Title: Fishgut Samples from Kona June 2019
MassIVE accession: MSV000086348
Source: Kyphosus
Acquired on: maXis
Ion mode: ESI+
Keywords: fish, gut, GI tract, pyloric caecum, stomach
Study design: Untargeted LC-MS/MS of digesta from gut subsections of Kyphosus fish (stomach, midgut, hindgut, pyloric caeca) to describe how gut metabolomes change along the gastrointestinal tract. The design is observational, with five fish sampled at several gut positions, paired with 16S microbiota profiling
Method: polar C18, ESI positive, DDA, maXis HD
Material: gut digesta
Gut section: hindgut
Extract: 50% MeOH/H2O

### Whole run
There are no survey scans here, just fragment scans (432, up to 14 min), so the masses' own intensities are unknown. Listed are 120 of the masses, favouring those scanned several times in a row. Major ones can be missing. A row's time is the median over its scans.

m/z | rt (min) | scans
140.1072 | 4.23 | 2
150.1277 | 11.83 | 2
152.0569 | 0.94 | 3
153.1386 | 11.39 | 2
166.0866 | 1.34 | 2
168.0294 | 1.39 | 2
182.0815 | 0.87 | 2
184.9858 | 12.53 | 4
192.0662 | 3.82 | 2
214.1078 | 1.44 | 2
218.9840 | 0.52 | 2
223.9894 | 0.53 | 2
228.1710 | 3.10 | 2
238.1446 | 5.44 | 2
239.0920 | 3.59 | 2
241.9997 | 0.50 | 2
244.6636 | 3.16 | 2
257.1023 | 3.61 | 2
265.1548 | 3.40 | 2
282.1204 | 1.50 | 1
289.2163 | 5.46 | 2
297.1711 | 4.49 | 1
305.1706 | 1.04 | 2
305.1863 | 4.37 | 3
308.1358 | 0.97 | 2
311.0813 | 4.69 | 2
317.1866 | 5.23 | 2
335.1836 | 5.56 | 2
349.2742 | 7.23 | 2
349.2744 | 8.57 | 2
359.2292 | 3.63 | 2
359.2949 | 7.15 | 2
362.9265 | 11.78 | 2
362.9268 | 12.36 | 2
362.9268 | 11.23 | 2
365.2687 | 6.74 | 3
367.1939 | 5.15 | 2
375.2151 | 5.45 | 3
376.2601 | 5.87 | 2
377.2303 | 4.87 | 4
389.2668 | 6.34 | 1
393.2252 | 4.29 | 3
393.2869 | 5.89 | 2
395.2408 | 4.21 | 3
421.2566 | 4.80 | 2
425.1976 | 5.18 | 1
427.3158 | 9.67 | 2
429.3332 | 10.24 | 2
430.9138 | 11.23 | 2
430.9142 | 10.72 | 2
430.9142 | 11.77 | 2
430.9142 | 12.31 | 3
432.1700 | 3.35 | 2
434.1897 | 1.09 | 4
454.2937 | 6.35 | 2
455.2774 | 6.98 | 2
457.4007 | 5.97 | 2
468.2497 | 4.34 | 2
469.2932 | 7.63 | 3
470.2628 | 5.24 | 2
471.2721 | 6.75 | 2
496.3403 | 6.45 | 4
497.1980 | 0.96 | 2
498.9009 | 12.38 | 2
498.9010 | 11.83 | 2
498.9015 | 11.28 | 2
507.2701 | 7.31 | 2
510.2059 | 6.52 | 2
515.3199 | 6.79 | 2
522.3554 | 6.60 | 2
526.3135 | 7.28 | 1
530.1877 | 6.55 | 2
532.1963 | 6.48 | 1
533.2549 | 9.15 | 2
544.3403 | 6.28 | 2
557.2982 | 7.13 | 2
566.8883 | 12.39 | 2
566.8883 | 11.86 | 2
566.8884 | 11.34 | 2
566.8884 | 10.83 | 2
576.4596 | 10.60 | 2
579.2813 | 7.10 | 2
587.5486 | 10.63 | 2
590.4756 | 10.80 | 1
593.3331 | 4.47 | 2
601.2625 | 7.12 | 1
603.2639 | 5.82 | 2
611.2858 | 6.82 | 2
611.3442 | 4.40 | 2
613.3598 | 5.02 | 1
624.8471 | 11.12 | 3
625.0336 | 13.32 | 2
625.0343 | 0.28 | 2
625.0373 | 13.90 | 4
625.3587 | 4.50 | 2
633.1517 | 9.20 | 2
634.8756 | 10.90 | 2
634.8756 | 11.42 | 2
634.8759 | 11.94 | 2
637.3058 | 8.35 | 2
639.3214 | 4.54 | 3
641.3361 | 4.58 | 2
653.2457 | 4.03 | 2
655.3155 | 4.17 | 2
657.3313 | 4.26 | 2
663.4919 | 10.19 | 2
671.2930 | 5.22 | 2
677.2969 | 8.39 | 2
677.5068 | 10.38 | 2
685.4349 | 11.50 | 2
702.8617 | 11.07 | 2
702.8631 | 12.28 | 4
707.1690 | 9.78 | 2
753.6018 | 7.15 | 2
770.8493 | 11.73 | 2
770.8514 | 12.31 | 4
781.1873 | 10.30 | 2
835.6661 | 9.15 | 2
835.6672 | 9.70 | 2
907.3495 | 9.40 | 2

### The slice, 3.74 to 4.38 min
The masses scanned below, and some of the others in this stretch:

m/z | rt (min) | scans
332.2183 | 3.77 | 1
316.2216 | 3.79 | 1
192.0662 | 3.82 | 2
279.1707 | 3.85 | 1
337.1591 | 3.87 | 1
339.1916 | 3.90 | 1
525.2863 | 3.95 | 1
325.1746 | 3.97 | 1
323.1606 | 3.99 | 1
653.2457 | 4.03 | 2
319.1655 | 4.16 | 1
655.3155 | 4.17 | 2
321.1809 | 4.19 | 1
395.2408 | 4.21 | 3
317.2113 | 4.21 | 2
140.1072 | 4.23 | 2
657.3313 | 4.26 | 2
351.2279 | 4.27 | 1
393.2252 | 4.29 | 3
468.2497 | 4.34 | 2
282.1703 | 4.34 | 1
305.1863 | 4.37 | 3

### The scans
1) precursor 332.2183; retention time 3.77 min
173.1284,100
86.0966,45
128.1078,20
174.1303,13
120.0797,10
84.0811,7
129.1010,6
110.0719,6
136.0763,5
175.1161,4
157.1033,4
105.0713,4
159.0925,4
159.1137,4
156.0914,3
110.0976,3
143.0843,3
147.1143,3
C15H30N3O5+; most likely C15H29N3O5 as [M+H]+. No structure assigned. Likely class: Carboxylic acids and derivatives.
Peak assignments: 84.0811 C5H10N+; 86.0966 C5H12N+; 110.0719 C5H8N3+; 128.1078 C7H14NO+; 136.0763 C8H10NO+; 173.1284 C8H17N2O2+
Structure candidates for C15H29N3O5 [M+H]+, most likely first: Ser-Leu-Leu, CC(C)CC(NC(=O)C(CC(C)C)NC(=O)C(N)CO)C(=O)O (0.08); Ser-Leu-Ile, CCC(C)C(NC(=O)C(CC(C)C)NC(=O)C(N)CO)C(=O)O (0.05); Ser-Ile-Ile, CCC(C)C(NC(=O)C(NC(=O)C(N)CO)C(C)CC)C(=O)O (0.05); Ser-Ile-Leu, CCC(C)C(NC(=O)C(N)CO)C(=O)NC(CC(C)C)C(=O)O (0.04); not listed (0.78)

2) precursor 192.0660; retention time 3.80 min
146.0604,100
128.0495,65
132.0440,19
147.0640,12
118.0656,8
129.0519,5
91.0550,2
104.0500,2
Putatively (2-oxo-2,3-dihydro-1H-indol-3-yl)acetic acid (C10H9NO3, [M+H]+): O=C(O)CC1C(O)=Nc2ccccc21 The isomer 2-oxo-1,2,3,4-tetrahydroquinoline-4-carboxylic acid (O=C1CC(C(=O)O)c2ccccc2N1) fits about as well. (Organoheterocyclic compounds / Indoles and derivatives).
Peak assignments: 91.0550 C7H7+; 104.0500 C7H6N+ (loss of C3H4O3); 118.0656 C8H8N+ (loss of C2H2O3); 128.0495 C9H6N+ (loss of CH2O2 + H2O); 132.0440 C8H6NO+ (loss of C2H4O2); 146.0604 C9H8NO+ (loss of CH2O2)

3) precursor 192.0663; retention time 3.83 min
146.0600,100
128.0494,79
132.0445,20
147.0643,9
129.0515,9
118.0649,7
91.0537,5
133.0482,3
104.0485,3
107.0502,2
Putatively (2-oxo-2,3-dihydro-1H-indol-3-yl)acetic acid (C10H9NO3, [M+H]+): O=C(O)CC1C(O)=Nc2ccccc21 Isomers are not excluded. Class: Indoles and derivatives.
Peak assignments: 91.0537 C7H7+ benzyl/tropylium; 104.0485 C7H6N+ (loss of C3H4O3); 118.0649 C8H8N+ (loss of C2H2O3); 128.0494 C9H6N+ (loss of CH2O2 + H2O); 132.0445 C8H6NO+ (piece *C1C(O)=Nc2ccccc21); 146.0600 C9H8NO+ (loss of CH2O2)

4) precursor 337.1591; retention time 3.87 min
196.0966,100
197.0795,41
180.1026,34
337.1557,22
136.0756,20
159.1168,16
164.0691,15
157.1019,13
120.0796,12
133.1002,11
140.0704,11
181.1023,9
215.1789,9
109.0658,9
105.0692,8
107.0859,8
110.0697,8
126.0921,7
Low-mass fragments fit 159.1168 C12H15+, 157.1019 C12H13+, 126.0921 C7H12NO+, 107.0859 C8H11+, 105.0692 C8H9+.

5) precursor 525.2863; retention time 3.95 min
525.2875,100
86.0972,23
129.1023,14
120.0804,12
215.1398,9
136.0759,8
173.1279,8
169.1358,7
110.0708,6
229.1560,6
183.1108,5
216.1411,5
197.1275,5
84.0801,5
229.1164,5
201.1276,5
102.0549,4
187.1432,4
Low-mass fragments fit 136.0759 C8H10NO+, 129.1023 C6H13N2O+, 120.0804 C8H10N+, 110.0708 C5H8N3+, 102.0549 C4H8NO2+, 86.0972 C5H12N+, 84.0801 C5H10N+. Commonly read as 136.0759 (tyrosine immonium), 120.0804 (phenylalanine immonium), 110.0708 (histidine immonium), though other structures fit.

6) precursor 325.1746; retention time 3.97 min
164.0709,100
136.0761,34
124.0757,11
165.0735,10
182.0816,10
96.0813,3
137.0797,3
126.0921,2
Candidate ion formulas, none certain: C16H25N2O5+, score 0.16. Low-mass fragments fit 136.0761 C8H10NO+. Commonly read as 136.0761 (tyrosine immonium), though other structures fit.

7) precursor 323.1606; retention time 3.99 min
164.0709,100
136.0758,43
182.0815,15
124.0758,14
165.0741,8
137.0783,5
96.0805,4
Ion formula probably C16H23N2O5+.
Peak assignments: 96.0805 C6H10N+; 124.0758 C7H10NO+; 136.0758 C8H10NO+; 164.0709 C9H10NO2+; 182.0815 C9H12NO3+

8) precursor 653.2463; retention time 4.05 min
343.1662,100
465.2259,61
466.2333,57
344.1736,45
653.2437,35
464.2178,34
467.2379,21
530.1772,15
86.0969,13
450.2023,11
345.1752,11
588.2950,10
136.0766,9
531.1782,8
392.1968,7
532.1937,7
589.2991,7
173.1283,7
Ion formula probably C33H41N4O6S2+.
Peak assignments: 86.0969 C5H12N+; 136.0766 C8H10NO+; 173.1283 C8H17N2O2+; 392.1968 C23H26N3O3+; 531.1782 C30H31N2O3S2+; 532.1937 C26H34N3O5S2+; 588.2950 C33H40N4O6+•; 589.2991 C33H41N4O6+ (loss of S2); 653.2437 precursor

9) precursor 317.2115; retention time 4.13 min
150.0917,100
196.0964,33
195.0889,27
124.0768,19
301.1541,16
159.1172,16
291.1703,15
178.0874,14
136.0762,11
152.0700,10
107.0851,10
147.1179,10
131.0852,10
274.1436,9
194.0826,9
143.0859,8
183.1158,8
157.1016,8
Ion formula probably C20H29O3+. Some main peaks are unassigned, so the spectrum may be mixed.

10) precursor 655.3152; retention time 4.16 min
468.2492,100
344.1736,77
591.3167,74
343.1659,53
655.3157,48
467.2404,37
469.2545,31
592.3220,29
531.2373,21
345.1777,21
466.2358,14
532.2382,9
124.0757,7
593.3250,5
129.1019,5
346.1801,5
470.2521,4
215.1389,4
Ion formula probably C34H47N4O7S+.
Peak assignments: 124.0757 C7H10NO+; 129.1019 C6H13N2O+; 344.1736 C13H30NO7S+; 468.2492 C26H34N3O5+; 531.2373 C32H35O7+; 591.3167 C33H43N4O6+ (loss of CH4OS); 655.3157 precursor

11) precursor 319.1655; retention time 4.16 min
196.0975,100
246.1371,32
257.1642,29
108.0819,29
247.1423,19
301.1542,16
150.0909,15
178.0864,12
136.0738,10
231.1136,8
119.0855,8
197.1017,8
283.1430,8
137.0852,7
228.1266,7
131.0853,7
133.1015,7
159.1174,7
C17H23N2O4+; most likely C17H22N2O4 as [M+H]+. No structure assigned.
Peak assignments: 119.0855 C9H11+; 131.0853 C10H11+; 133.1015 C10H13+; 150.0909 C9H12NO+; 159.1174 C12H15+; 178.0864 C10H12NO2+; 196.0975 C10H14NO3+; 231.1136 C13H15N2O2+ (loss of C4H8O2); 246.1371 C14H18N2O2+•; 257.1642 C16H21N2O+ (loss of CH2O3); 283.1430 C17H19N2O2+ (loss of 2 H2O); 301.1542 C17H21N2O3+ (loss of H2O)

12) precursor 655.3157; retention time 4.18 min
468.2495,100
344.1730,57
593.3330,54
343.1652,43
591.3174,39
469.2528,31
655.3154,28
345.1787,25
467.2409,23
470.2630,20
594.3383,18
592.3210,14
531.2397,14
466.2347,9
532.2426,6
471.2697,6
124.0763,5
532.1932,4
Ion formula probably C34H47N4O7S+.
Peak assignments: 124.0763 C7H10NO+; 344.1730 C13H30NO7S+; 468.2495 C26H34N3O5+; 591.3174 C33H43N4O6+ (loss of CH4OS); 593.3330 C33H45N4O6+ (loss of CH2OS); 655.3154 precursor

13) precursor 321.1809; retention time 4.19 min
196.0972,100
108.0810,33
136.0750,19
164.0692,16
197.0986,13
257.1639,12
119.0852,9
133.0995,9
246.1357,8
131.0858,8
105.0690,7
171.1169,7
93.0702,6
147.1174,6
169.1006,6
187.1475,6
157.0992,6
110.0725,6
Ion formula probably C17H25N2O4+. This spectrum alone may not be enough to confirm it.
Peak assignments: 93.0702 C7H9+; 105.0690 C8H9+; 108.0810 C7H10N+; 119.0852 C9H11+; 131.0858 C10H11+; 136.0750 C8H10NO+; 147.1174 C11H15+; 169.1006 C13H13+; 171.1169 C13H15+; 187.1475 C14H19+; 196.0972 C10H14NO3+; 257.1639 C16H21N2O+ (loss of CH2O2 + H2O)

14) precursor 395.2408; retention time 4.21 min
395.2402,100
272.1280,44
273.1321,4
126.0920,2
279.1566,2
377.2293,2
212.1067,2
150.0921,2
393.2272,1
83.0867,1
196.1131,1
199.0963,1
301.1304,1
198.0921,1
Low-mass fragments fit 126.0920 C7H12NO+.

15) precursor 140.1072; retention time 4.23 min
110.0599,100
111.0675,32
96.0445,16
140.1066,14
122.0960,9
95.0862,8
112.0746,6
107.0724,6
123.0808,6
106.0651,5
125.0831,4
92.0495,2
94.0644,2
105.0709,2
Ion formula C8H14NO+; adduct and structure open.
Peak assignments: 95.0862 C7H11+ (loss of CH3NO); 96.0445 C5H6NO+ (loss of C3H8); 106.0651 C7H8N+; 110.0599 C6H8NO+ (loss of C2H6); 122.0960 C8H12N+ (loss of H2O); 123.0808 C8H11O+ (loss of NH3); 140.1066 precursor

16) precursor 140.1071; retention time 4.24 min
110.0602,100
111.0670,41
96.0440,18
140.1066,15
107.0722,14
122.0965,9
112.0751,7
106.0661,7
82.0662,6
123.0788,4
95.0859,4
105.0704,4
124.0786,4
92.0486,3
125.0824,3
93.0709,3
Ion formula C8H14NO+; adduct and structure open.
Peak assignments: 95.0859 C7H11+ (loss of CH3NO); 96.0440 C5H6NO+ (loss of C3H8); 106.0661 C7H8N+; 107.0722 C7H9N+•; 110.0602 C6H8NO+ (loss of C2H6); 112.0751 C6H10NO+ (loss of C2H4); 122.0965 C8H12N+ (loss of H2O); 140.1066 precursor

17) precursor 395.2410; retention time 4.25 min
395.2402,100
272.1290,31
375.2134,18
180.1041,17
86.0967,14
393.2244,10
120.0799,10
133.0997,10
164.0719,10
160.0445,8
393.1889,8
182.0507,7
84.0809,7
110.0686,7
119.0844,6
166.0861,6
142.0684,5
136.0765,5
Low-mass fragments fit 136.0765 C8H10NO+, 86.0967 C5H12N+, 84.0809 C5H10N+. Commonly read as 136.0765 (tyrosine immonium), 86.0967 (leucine or isoleucine immonium), 84.0809 (lysine or pipecolate immonium), though other structures fit.

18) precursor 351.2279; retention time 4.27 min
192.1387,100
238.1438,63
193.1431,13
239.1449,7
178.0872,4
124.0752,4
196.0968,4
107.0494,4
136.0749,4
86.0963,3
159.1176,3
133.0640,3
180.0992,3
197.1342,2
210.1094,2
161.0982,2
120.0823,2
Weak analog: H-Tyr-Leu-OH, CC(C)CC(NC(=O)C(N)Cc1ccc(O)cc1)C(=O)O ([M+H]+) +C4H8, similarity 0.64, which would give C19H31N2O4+. Candidate ion formulas, none certain: C19H31N2O4+, score 0.68. The first would be C19H30N2O4 as [M+H]+. If C19H31N2O4+: fragments: 238.1438 C13H20NO3+, 192.1387 C12H18NO+, 178.0872 C10H12NO2+, 124.0752 C7H10NO+.

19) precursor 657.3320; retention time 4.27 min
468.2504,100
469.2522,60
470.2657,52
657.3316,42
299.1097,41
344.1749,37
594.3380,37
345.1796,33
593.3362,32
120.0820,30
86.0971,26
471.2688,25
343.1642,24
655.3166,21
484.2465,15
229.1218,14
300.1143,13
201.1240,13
Low-mass fragments fit 86.0971 C5H12N+. Commonly read as 86.0971 (leucine or isoleucine immonium), though other structures fit.

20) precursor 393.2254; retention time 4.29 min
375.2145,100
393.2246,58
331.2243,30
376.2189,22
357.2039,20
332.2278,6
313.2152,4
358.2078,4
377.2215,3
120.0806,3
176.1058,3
C20H34NaO6+; most likely C20H34O6 as [M+Na]+. No structure assigned.
Peak assignments: 331.2243 C19H32NaO3+ (loss of CH2O3); 375.2145 C20H32NaO5+ (loss of H2O); 393.2246 precursor

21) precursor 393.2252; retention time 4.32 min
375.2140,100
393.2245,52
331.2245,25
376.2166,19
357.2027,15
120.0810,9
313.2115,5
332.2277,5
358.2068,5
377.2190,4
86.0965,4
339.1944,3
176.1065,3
C20H34NaO6+; most likely C20H34O6 as [M+Na]+. No structure assigned.
Peak assignments: 331.2245 C19H32NaO3+ (loss of CH2O3); 375.2140 C20H32NaO5+ (loss of H2O); 393.2245 precursor

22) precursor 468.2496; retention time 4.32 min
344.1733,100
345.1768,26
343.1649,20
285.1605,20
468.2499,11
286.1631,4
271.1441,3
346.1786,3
Ion formula C26H34N3O5+; adduct and structure open. May be an in-source fragment.
Peak assignments: 285.1605 C17H21N2O2+; 343.1649 C19H23N2O4+; 344.1733 C19H24N2O4+•; 468.2499 precursor

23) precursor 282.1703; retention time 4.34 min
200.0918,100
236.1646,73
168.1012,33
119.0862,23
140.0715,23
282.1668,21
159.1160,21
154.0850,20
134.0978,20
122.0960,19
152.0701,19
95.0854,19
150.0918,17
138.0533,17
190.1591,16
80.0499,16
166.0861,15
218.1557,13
C15H23NO4, [M+H]+: Dainic Acid A or an isomer (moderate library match). OC(=O)CC1C(C(C)=CCC=C(C)C)CNC1C(=O)O. (Organic acids and derivatives > Carboxylic acids and derivatives).
Peak assignments: 80.0499 C5H6N+; 95.0854 C7H11+; 122.0960 C8H12N+; 140.0715 C7H10NO2+; 150.0918 C9H12NO+; 152.0701 C8H10NO2+; 159.1160 C12H15+; 166.0861 C9H12NO2+; 168.1012 C9H14NO2+; 190.1591 C13H20N+ (loss of C2H4O4); 200.0918 C9H14NO4+ (loss of C6H10); 236.1646 C14H22NO2+ (loss of CH2O2); 282.1668 precursor

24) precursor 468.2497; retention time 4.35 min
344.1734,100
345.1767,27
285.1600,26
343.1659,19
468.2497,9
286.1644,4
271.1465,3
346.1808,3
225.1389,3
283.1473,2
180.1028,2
Ion formula probably C26H34N3O5+. May be an in-source fragment.
Peak assignments: 285.1600 C17H21N2O2+; 343.1659 C19H23N2O4+; 344.1734 C19H24N2O4+•; 468.2497 precursor

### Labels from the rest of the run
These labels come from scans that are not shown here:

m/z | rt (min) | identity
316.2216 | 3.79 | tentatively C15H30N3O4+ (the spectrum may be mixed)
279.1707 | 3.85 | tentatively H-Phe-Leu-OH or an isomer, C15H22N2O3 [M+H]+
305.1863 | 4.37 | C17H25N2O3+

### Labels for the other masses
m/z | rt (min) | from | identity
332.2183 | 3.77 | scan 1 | probably C15H29N3O5 [M+H]+
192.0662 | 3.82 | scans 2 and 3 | putatively (2-oxo-2,3-dihydro-1H-indol-3-yl)acetic acid or an isomer, C10H9NO3 [M+H]+
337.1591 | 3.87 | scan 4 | unassigned
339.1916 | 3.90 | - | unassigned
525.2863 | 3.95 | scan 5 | unassigned
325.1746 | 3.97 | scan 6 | unassigned
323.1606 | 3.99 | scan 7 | tentatively C16H23N2O5+
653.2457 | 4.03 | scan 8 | tentatively C33H41N4O6S2+
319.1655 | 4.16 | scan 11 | probably C17H22N2O4 [M+H]+
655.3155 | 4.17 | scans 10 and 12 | tentatively C34H47N4O7S+
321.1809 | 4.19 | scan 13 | tentatively C17H25N2O4+
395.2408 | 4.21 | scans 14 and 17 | unassigned
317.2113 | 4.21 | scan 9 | tentatively C20H29O3+ (the spectrum may be mixed)
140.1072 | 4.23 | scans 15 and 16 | C8H14NO+
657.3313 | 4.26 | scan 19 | unassigned
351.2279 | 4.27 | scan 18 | unassigned
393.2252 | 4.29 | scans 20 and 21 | probably C20H34O6 [M+Na]+
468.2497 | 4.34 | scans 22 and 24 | probably C26H34N3O5+
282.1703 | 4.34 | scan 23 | tentatively Dainic Acid A or an isomer, C15H23NO4 [M+H]+